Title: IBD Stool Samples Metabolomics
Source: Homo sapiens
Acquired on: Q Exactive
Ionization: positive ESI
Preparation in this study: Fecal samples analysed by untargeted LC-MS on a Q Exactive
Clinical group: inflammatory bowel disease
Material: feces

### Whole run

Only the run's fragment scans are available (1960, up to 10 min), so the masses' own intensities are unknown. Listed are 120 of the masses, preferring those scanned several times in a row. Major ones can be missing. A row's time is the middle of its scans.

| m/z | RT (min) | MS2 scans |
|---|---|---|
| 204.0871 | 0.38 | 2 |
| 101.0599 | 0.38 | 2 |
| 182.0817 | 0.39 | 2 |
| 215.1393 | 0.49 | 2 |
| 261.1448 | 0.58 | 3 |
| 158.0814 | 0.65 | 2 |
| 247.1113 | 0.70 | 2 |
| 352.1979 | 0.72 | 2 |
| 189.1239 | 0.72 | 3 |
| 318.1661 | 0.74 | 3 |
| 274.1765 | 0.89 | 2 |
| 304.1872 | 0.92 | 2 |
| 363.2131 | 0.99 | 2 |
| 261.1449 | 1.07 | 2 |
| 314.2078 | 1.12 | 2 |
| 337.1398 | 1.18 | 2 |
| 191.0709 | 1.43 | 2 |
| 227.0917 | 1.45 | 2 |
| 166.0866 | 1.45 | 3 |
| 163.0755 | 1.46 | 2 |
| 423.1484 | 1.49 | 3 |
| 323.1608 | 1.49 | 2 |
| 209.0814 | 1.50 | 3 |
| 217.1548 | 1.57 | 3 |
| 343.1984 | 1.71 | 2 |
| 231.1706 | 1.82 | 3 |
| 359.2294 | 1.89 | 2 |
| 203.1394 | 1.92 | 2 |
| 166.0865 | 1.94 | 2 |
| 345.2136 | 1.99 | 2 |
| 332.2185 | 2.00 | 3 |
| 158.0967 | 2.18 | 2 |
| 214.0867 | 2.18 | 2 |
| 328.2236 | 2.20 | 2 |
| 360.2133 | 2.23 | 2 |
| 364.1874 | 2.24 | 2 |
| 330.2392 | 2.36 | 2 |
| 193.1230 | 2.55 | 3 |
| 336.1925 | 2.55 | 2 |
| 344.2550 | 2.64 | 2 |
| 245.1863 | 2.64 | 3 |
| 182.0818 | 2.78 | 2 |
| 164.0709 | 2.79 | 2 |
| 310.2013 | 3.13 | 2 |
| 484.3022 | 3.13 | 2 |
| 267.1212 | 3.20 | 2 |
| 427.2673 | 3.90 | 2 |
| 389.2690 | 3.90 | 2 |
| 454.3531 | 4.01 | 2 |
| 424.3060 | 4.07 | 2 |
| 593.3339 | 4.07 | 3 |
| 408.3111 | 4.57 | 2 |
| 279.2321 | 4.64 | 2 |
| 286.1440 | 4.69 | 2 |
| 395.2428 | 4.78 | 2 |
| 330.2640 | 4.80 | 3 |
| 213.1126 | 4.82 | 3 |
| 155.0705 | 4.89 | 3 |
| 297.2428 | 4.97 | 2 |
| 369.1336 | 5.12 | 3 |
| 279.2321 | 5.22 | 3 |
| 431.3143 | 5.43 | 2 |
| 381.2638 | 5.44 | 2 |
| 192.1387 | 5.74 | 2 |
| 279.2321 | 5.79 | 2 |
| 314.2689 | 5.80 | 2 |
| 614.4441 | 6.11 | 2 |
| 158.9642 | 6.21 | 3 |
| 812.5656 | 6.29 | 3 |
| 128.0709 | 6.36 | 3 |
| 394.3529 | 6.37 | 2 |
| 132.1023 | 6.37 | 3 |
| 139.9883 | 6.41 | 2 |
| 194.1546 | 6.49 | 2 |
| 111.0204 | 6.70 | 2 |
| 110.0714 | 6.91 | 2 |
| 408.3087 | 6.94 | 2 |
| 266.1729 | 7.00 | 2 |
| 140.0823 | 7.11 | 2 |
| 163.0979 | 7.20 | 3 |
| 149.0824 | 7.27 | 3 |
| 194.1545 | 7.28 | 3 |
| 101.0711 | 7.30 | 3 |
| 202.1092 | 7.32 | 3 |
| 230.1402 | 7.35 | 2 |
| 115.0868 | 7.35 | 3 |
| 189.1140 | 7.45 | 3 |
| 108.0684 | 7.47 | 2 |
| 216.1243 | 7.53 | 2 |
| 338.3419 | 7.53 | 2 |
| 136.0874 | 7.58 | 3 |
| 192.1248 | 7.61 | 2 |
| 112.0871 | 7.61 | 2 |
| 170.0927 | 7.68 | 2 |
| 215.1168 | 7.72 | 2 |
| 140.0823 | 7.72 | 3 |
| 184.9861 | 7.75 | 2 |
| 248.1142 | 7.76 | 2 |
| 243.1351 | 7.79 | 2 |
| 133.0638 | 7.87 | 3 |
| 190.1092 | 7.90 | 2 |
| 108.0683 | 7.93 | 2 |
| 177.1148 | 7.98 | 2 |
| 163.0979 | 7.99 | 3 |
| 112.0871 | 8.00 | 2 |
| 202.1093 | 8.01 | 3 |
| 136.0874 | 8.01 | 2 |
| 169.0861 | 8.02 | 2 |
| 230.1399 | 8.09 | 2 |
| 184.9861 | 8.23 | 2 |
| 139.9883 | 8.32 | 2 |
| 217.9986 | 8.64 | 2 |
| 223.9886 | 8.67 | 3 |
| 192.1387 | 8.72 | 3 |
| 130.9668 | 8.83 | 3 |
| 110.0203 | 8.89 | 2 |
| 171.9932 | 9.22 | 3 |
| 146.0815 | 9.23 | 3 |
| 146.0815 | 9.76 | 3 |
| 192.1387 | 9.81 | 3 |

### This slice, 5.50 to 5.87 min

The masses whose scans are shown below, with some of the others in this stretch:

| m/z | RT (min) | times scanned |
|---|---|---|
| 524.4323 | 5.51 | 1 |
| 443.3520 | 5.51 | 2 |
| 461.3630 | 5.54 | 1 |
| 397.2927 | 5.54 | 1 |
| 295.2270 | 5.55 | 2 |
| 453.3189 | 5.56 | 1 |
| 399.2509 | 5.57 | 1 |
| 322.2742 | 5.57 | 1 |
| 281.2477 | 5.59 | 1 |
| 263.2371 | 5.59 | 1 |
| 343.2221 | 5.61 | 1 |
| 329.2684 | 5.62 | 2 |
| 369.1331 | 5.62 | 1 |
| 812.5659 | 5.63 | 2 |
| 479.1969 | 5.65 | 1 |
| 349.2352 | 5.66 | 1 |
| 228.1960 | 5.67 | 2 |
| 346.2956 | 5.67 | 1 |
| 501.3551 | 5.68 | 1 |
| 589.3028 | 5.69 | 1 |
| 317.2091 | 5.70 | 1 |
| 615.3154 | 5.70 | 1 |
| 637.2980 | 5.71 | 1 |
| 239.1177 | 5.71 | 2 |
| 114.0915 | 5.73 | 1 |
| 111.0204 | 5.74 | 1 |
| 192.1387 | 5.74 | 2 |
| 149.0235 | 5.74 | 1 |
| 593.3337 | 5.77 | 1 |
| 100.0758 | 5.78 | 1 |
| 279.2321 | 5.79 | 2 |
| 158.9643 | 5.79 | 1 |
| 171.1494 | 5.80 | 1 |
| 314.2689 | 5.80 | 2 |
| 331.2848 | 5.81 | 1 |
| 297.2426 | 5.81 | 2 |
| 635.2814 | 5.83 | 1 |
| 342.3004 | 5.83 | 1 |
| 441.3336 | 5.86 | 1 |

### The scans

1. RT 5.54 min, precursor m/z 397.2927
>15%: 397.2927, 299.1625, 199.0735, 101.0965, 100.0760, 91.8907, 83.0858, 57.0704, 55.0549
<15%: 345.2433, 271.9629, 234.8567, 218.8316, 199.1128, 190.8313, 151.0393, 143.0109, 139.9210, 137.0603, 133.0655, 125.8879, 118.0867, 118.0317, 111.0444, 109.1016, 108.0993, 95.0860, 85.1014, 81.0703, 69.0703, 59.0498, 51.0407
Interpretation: Fragments with one fitting formula: 137.0603 C8H9O2+, 118.0867 C5H12NO2+, 111.0444 C6H7O2+, 109.1016 C8H13+, 101.0965 C6H13O+, 100.0760 C5H10NO+, 95.0860 C7H11+, 85.1014 C6H13+, 83.0858 C6H11+, 81.0703 C6H9+, 69.0703 C5H9+, 59.0498 C3H7O+, 57.0704 C4H9+, 55.0549 C4H7+.

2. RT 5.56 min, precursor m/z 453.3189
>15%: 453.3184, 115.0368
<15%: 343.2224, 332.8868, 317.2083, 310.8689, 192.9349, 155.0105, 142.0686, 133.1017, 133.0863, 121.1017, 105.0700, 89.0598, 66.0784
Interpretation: Best ion formula, uncertain: C24H46NaO6+. Estimated probability 0.70.
Chance of each structure for C24H46O6 [M+Na]+:
- Sorbitan stearate, CCCCCCCCCCCCCCCCCC(=O)OCC(O)C1OCC(O)C1O, p=0.33
- CCC(OC)C(C)CCC(O)C(C)C=CC=C(C)CC(CC(OC)C(O)OC)OC, p=0.06
- Diglyceryl monooleate, CCCCCCCCC=CCCCCCCCC(=O)OCC(O)COCC(O)CO, p=0.04
- other, p=0.57
Annotated peaks:
- 453.3184: precursor
- 133.1017: C10H13+
- 121.1017: C9H13+
- 115.0368: C3H8NaO3+
- 105.0700: C8H9+

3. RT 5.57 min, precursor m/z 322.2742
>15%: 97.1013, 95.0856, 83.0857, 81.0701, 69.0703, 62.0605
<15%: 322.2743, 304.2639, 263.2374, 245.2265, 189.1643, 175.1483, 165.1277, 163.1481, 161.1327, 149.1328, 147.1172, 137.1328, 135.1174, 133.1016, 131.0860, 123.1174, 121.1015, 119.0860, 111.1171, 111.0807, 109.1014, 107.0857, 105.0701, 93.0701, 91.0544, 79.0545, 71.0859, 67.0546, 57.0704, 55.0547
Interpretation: A weak lead: NAE 18:3, C20H35NO2, [M+H]+. Estimated probability 0.94.
Annotated peaks:
- 322.2743: precursor
- 263.2374: C18H31O+ (loss of C2H5NO)
- 245.2265: C18H29+ (loss of C2H7NO2)
- 163.1481: C12H19+
- 161.1327: C12H17+
- 149.1328: C11H17+
- 147.1172: C11H15+
- 135.1174: C10H15+
- 133.1016: C10H13+
- 123.1174: C9H15+
- 121.1015: C9H13+
- 119.0860: C9H11+
- 111.1171: C8H15+
- 109.1014: C8H13+
- 107.0857: C8H11+
- 97.1013: C7H13+
- 95.0856: C7H11+
- 93.0701: C7H9+
- 83.0857: C6H11+
- 81.0701: C6H9+
- 79.0545: C6H7+
- 69.0703: C5H9+
- 67.0546: C5H7+
- 62.0605: C2H8NO+
- 57.0704: C4H9+
- 55.0547: C4H7+

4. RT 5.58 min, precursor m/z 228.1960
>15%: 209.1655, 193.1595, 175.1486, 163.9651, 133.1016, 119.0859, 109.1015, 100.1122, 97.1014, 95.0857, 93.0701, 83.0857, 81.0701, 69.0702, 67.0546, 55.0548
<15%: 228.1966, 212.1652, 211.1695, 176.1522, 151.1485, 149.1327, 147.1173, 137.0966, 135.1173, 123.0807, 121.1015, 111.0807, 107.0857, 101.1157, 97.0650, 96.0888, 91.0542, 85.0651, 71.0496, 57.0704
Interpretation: Composition C13H26NO2+; not identified further. Estimated probability 1.00.
Annotated peaks:
- 228.1966: precursor
- 212.1652: C12H22NO2+ (loss of CH4)
- 211.1695: C13H23O2+ (loss of NH3)
- 193.1595: C13H21O+ (loss of H2O + NH3)
- 175.1486: C13H19+ (loss of 2 H2O + NH3)
- 151.1485: C11H19+ (loss of C2H7NO2)
- 149.1327: C11H17+
- 147.1173: C11H15+
- 135.1173: C10H15+
- 133.1016: C10H13+
- 123.0807: C8H11O+
- 121.1015: C9H13+
- 119.0859: C9H11+
- 111.0807: C7H11O+
- 109.1015: C8H13+
- 107.0857: C8H11+
- 100.1122: C6H14N+
- 97.1014: C7H13+
- 97.0650: C6H9O+
- 95.0857: C7H11+
- 93.0701: C7H9+
- 91.0542: C7H7+
- 85.0651: C5H9O+
- 83.0857: C6H11+
- 81.0701: C6H9+
- 71.0496: C4H7O+
- 69.0702: C5H9+
- 67.0546: C5H7+
- 57.0704: C4H9+
- 55.0548: C4H7+

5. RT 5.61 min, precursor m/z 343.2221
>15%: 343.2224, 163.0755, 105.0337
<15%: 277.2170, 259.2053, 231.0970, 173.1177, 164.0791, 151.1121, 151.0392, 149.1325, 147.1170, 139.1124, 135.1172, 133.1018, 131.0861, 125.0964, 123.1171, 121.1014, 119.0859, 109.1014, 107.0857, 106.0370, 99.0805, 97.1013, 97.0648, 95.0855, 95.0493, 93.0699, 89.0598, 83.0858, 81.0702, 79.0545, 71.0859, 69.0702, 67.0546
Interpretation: Fragments with one fitting formula: 135.1172 C10H15+, 121.1014 C9H13+, 109.1014 C8H13+, 95.0855 C7H11+, 93.0699 C7H9+, 89.0598 C4H9O2+, 81.0702 C6H9+, 79.0545 C6H7+, 71.0859 C5H11+, 67.0546 C5H7+. Formula candidates: C17H31N2O5+ 0.12.

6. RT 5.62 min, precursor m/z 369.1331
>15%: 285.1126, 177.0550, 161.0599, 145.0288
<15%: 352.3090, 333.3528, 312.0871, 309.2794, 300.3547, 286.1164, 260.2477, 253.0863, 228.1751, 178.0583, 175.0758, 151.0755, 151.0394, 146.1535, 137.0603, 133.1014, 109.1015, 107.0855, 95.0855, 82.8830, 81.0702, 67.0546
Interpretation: [M+H]+ of C21H20O6. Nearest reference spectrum curcumin, COc1cc(C=CC(=O)CC(=O)C=Cc2ccc(O)c(OC)c2)ccc1O; the fit is partial, so an isomer is as likely. Could also be COc1cc(C=CC(=O)C=C(O)C=Cc2ccc(O)c(OC)c2)ccc1O.
Annotated peaks:
- 285.1126: C17H17O4+ (loss of C4H4O2)
- 253.0863: C16H13O3+
- 177.0550: C10H9O3+
- 175.0758: C11H11O2+
- 161.0599: C10H9O2+
- 151.0755: C9H11O2+
- 151.0394: C8H7O3+
- 145.0288: C9H5O2+
- 137.0603: C8H9O2+
- 95.0855: C7H11+

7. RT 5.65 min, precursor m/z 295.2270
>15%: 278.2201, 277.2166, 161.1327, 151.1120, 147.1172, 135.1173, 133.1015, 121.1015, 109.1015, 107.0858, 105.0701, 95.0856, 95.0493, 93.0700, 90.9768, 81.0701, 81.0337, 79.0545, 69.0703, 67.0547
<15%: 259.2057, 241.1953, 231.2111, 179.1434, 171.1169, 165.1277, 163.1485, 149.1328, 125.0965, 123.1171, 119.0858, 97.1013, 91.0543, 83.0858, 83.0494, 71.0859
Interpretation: Ion C18H31O3+, likely [M+H]+ of C18H30O3; structure open. Estimated probability 0.99.
Annotated peaks:
- 277.2166: C18H29O2+ (loss of H2O)
- 259.2057: C18H27O+ (loss of 2 H2O)
- 241.1953: C18H25+ (loss of 3 H2O)
- 231.2111: C17H27+ (loss of CH2O2 + H2O)
- 179.1434: C12H19O+
- 165.1277: C11H17O+
- 163.1485: C12H19+
- 161.1327: C12H17+
- 151.1120: C10H15O+
- 149.1328: C11H17+
- 147.1172: C11H15+
- 135.1173: C10H15+
- 133.1015: C10H13+
- 125.0965: C8H13O+
- 123.1171: C9H15+
- 121.1015: C9H13+
- 119.0858: C9H11+
- 109.1015: C8H13+
- 107.0858: C8H11+
- 105.0701: C8H9+
- 97.1013: C7H13+
- 95.0856: C7H11+
- 95.0493: C6H7O+
- 93.0700: C7H9+
- 91.0543: C7H7+
- 83.0858: C6H11+
- 83.0494: C5H7O+
- 81.0701: C6H9+
- 81.0337: C5H5O+
- 79.0545: C6H7+
- 71.0859: C5H11+
- 69.0703: C5H9+
- 67.0547: C5H7+

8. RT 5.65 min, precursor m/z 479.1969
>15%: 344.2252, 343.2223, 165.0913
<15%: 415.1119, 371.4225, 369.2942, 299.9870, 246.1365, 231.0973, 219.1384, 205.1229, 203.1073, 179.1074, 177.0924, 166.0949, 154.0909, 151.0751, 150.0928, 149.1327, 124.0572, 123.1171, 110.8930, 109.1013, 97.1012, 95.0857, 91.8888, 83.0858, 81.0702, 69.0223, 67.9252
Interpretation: Fragments with one fitting formula: 109.1013 C8H13+, 81.0702 C6H9+.

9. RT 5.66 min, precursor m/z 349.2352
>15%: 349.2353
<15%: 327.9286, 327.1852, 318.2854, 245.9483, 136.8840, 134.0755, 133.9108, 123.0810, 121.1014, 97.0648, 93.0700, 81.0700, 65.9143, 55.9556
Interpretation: Best ion formula, uncertain: C19H34NaO4+. Another ion of the same compound would help confirm this.

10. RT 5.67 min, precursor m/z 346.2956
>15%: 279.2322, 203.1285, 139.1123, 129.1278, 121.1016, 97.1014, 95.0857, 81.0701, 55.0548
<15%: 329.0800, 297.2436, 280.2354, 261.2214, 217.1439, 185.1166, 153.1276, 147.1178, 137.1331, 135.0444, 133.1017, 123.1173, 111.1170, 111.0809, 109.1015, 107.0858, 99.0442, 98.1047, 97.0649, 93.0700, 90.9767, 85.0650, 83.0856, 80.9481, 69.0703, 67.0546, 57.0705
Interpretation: Best ion formula, uncertain: C19H40NO4+. Estimated probability 0.87.
Annotated peaks:
- 297.2436: C18H33O3+
- 279.2322: C18H31O2+
- 261.2214: C18H29O+
- 217.1439: C11H21O4+
- 203.1285: C10H19O4+
- 139.1123: C9H15O+
- 133.1017: C10H13+
- 129.1278: C8H17O+
- 123.1173: C9H15+
- 121.1016: C9H13+
- 111.1170: C8H15+
- 109.1015: C8H13+
- 107.0858: C8H11+
- 97.1014: C7H13+
- 97.0649: C6H9O+
- 95.0857: C7H11+
- 93.0700: C7H9+
- 83.0856: C6H11+
- 81.0701: C6H9+
- 69.0703: C5H9+
- 67.0546: C5H7+
- 57.0705: C4H9+
- 55.0548: C4H7+

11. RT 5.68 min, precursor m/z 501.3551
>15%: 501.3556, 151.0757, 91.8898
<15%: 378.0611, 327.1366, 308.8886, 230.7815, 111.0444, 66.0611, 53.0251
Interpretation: Composition C29H50NaO5+; not identified further. Another ion of the same compound would help confirm this.

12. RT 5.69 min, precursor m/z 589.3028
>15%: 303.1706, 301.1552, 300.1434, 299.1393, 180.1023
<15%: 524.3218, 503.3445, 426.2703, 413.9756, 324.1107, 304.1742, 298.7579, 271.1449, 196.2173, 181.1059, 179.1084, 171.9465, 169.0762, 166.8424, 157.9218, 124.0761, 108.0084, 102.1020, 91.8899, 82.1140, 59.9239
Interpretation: [M+H]+ of C33H40N4O6; a weak lead is C=CC1=C(C)C(Cc2[nH]c(Cc3[nH]c(C=C4NC(=O)C(C)=C4CC)c(C)c3CCC(=O)O)c(CCC(=O)O)c2C)NC1=O or something close to it. Estimated probability 0.51.
Annotated peaks:
- 303.1706: C17H23N2O3+
- 301.1552: C17H21N2O3+
- 299.1393: C17H19N2O3+
- 180.1023: C10H14NO2+
- 124.0761: C7H10NO+

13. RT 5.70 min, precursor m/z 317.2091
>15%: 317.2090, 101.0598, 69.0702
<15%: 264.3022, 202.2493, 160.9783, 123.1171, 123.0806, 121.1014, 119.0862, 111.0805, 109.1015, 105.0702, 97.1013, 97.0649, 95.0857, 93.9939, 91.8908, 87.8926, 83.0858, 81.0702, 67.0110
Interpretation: Ion C18H30NaO3+, likely [M+Na]+ of C18H30O3; structure open. This scan alone may not settle the call. Estimated probability 0.78.
Annotated peaks:
- 317.2090: precursor
- 123.1171: C9H15+
- 123.0806: C8H11O+
- 121.1014: C9H13+
- 119.0862: C9H11+
- 111.0805: C7H11O+
- 109.1015: C8H13+
- 105.0702: C8H9+
- 101.0598: C5H9O2+
- 97.1013: C7H13+
- 97.0649: C6H9O+
- 95.0857: C7H11+
- 83.0858: C6H11+
- 81.0702: C6H9+
- 69.0702: C5H9+

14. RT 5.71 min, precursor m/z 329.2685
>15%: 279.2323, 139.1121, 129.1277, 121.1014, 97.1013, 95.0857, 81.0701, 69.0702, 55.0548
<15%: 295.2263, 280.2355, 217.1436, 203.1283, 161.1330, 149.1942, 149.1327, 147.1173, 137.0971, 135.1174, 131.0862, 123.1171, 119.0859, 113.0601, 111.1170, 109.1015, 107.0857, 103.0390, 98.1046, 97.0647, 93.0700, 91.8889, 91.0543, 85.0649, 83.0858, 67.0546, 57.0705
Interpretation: Ion C19H37O4+, likely [M+H]+ of C19H36O4; structure open. Estimated probability 0.91.
Annotated peaks:
- 279.2323: C18H31O2+
- 217.1436: C11H21O4+
- 203.1283: C10H19O4+
- 161.1330: C12H17+
- 149.1327: C11H17+
- 147.1173: C11H15+
- 139.1121: C9H15O+
- 137.0971: C9H13O+
- 135.1174: C10H15+
- 131.0862: C10H11+
- 129.1277: C8H17O+
- 123.1171: C9H15+
- 121.1014: C9H13+
- 119.0859: C9H11+
- 113.0601: C6H9O2+
- 111.1170: C8H15+
- 109.1015: C8H13+
- 107.0857: C8H11+
- 103.0390: C4H7O3+
- 97.1013: C7H13+
- 97.0647: C6H9O+
- 95.0857: C7H11+
- 93.0700: C7H9+
- 91.0543: C7H7+
- 85.0649: C5H9O+
- 83.0858: C6H11+
- 81.0701: C6H9+
- 69.0702: C5H9+
- 67.0546: C5H7+
- 57.0705: C4H9+
- 55.0548: C4H7+

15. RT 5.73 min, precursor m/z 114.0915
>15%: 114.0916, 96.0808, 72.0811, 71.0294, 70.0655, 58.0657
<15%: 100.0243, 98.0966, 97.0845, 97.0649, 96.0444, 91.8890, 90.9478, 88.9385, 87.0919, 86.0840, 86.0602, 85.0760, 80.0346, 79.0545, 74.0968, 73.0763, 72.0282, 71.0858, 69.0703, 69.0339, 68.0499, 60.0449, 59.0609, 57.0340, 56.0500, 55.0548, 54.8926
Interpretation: Composition C6H12NO+; not identified further. Estimated probability 1.00.
Annotated peaks:
- 114.0916: precursor
- 97.0649: C6H9O+ (loss of NH3)
- 96.0808: C6H10N+ (loss of H2O)
- 86.0602: C4H8NO+ (loss of C2H4)
- 79.0545: C6H7+ (loss of H2O + NH3)
- 72.0811: C4H10N+ (loss of C2H2O)
- 70.0655: C4H8N+ (loss of C2H4O)
- 69.0703: C5H9+ (loss of CH3NO)
- 68.0499: C4H6N+ (loss of C2H6O)
- 58.0657: C3H8N+ (loss of C3H4O)
- 57.0340: C3H5O+ (loss of C3H7N)
- 56.0500: C3H6N+ (loss of C3H6O)
- 55.0548: C4H7+ (loss of C2H5NO)

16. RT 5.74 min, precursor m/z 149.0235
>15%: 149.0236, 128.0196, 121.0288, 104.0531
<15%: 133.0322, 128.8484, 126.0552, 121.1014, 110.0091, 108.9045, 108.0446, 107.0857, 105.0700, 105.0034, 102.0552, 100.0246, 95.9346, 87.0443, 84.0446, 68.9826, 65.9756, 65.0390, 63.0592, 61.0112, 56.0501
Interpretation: Composition C8H5O3+; not identified further. This scan alone may not settle the call.

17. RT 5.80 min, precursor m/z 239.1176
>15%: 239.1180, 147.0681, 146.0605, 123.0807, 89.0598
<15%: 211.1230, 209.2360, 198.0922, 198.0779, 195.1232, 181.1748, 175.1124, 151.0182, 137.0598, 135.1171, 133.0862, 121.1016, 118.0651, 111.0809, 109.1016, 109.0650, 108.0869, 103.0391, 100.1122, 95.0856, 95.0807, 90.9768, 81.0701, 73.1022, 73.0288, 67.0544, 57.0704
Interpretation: Best ion formula, uncertain: C15H15N2O+. This scan alone may not settle the call. Estimated probability 0.76.
Annotated peaks:
- 239.1180: precursor
- 211.1230: C14H15N2+ (loss of CO)
- 198.0922: C13H12NO+ (loss of C2H3N)
- 147.0681: C9H9NO+•
- 146.0605: C9H8NO+ (loss of C6H7N)
- 123.0807: C8H11O+
- 118.0651: C8H8N+
- 111.0809: C7H11O+
- 109.0650: C7H9O+
- 95.0856: C7H11+
- 81.0701: C6H9+
- 67.0544: C5H7+
- 57.0704: C4H9+

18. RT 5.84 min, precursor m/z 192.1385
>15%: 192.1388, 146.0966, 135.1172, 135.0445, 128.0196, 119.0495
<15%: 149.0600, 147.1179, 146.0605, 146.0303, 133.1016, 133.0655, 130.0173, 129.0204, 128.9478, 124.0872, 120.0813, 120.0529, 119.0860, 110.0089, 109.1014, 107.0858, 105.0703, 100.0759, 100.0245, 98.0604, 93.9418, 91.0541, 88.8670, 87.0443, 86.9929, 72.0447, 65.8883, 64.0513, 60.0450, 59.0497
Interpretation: Best ion formula, uncertain: C12H18NO+. Estimated probability 0.64.
Annotated peaks:
- 192.1388: precursor
- 147.1179: C11H15+ (loss of CH3NO)
- 146.0966: C10H12N+ (loss of C2H6O)
- 135.1172: C10H15+ (loss of C2H3NO)
- 133.1016: C10H13+ (loss of C2H5NO)
- 133.0655: C9H9O+ (loss of C3H9N)
- 120.0813: C8H10N+ (loss of C4H8O)
- 119.0860: C9H11+ (loss of C3H7NO)
- 119.0495: C8H7O+ (loss of C4H11N)
- 109.1014: C8H13+ (loss of C4H5NO)
- 107.0858: C8H11+ (loss of C4H7NO)
- 105.0703: C8H9+ (loss of C4H9NO)
- 100.0759: C5H10NO+ (loss of C7H8)
- 98.0604: C5H8NO+ (loss of C7H10)
- 91.0541: C7H7+
- 72.0447: C3H6NO+
- 60.0450: C2H6NO+
- 59.0497: C3H7O+

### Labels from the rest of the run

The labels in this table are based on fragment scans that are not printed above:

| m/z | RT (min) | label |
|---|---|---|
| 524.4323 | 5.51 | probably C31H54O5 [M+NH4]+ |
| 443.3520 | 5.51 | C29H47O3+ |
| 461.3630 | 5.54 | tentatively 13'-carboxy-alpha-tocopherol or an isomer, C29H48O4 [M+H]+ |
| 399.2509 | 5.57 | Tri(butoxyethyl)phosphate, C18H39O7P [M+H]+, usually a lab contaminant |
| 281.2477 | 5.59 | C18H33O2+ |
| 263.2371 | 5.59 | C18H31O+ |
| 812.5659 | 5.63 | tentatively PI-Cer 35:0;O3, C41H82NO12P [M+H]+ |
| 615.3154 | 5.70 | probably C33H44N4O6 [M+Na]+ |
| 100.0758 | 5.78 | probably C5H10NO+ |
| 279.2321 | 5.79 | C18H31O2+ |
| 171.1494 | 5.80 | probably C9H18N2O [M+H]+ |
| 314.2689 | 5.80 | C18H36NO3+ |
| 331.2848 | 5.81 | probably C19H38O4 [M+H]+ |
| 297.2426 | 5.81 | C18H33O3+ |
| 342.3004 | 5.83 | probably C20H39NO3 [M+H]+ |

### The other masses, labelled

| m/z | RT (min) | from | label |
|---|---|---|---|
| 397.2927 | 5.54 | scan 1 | unknown |
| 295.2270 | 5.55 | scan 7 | probably C18H30O3 [M+H]+ |
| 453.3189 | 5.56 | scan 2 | tentatively C24H46NaO6+ |
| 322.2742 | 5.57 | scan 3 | tentatively NAE 18:3, C20H35NO2 [M+H]+ |
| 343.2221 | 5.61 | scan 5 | unknown |
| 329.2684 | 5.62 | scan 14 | probably C19H36O4 [M+H]+ |
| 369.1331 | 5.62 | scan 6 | tentatively curcumin or an isomer, C21H20O6 [M+H]+ |
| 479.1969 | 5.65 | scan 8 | unknown |
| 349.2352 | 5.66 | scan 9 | tentatively C19H34NaO4+ |
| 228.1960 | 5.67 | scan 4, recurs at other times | C13H26NO2+ (perhaps background, or a peak's tail) |
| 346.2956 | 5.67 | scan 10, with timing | probably [M+NH4]+ of the molecule that gives 329.2684 (C19H36O4) |
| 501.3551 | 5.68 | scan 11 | probably C29H50NaO5+ |
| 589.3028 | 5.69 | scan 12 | tentatively C=CC1=C(C)C(Cc2[nH]c(Cc3[nH]c(C=C4NC(=O)C(C)=C4CC)c(C)c3CCC(=O)O)c(CCC(=O)O)c2C)NC1=O or an isomer, C33H40N4O6 [M+H]+ |
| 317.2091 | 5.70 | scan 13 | probably C18H30O3 [M+Na]+ |
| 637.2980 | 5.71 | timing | probably [M+2Na-H]+ of the molecule that gives 615.3154 (C33H44N4O6) |
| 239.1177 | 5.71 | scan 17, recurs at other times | tentatively C15H15N2O+ (perhaps background, or a peak's tail) |
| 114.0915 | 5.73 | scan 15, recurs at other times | C6H12NO+ (perhaps background, or a peak's tail) |
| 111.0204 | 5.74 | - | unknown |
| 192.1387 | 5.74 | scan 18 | tentatively C12H18NO+ |
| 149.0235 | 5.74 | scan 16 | probably C8H5O3+ |
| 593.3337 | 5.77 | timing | probably [M+H]+ of the molecule that gives 615.3154 (C33H44N4O6) |
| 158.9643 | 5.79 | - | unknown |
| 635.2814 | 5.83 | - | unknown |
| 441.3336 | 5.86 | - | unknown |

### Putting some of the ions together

- At 5.62 min, 2 masses probably come from one molecule, C19H36O4: 329.2684 [M+H]+ and 346.2956 [M+NH4]+.
- At 5.70 min, 3 masses probably come from one molecule, C33H44N4O6: 615.3154 [M+Na]+, 593.3337 [M+H]+ and 637.2980 [M+2Na-H]+.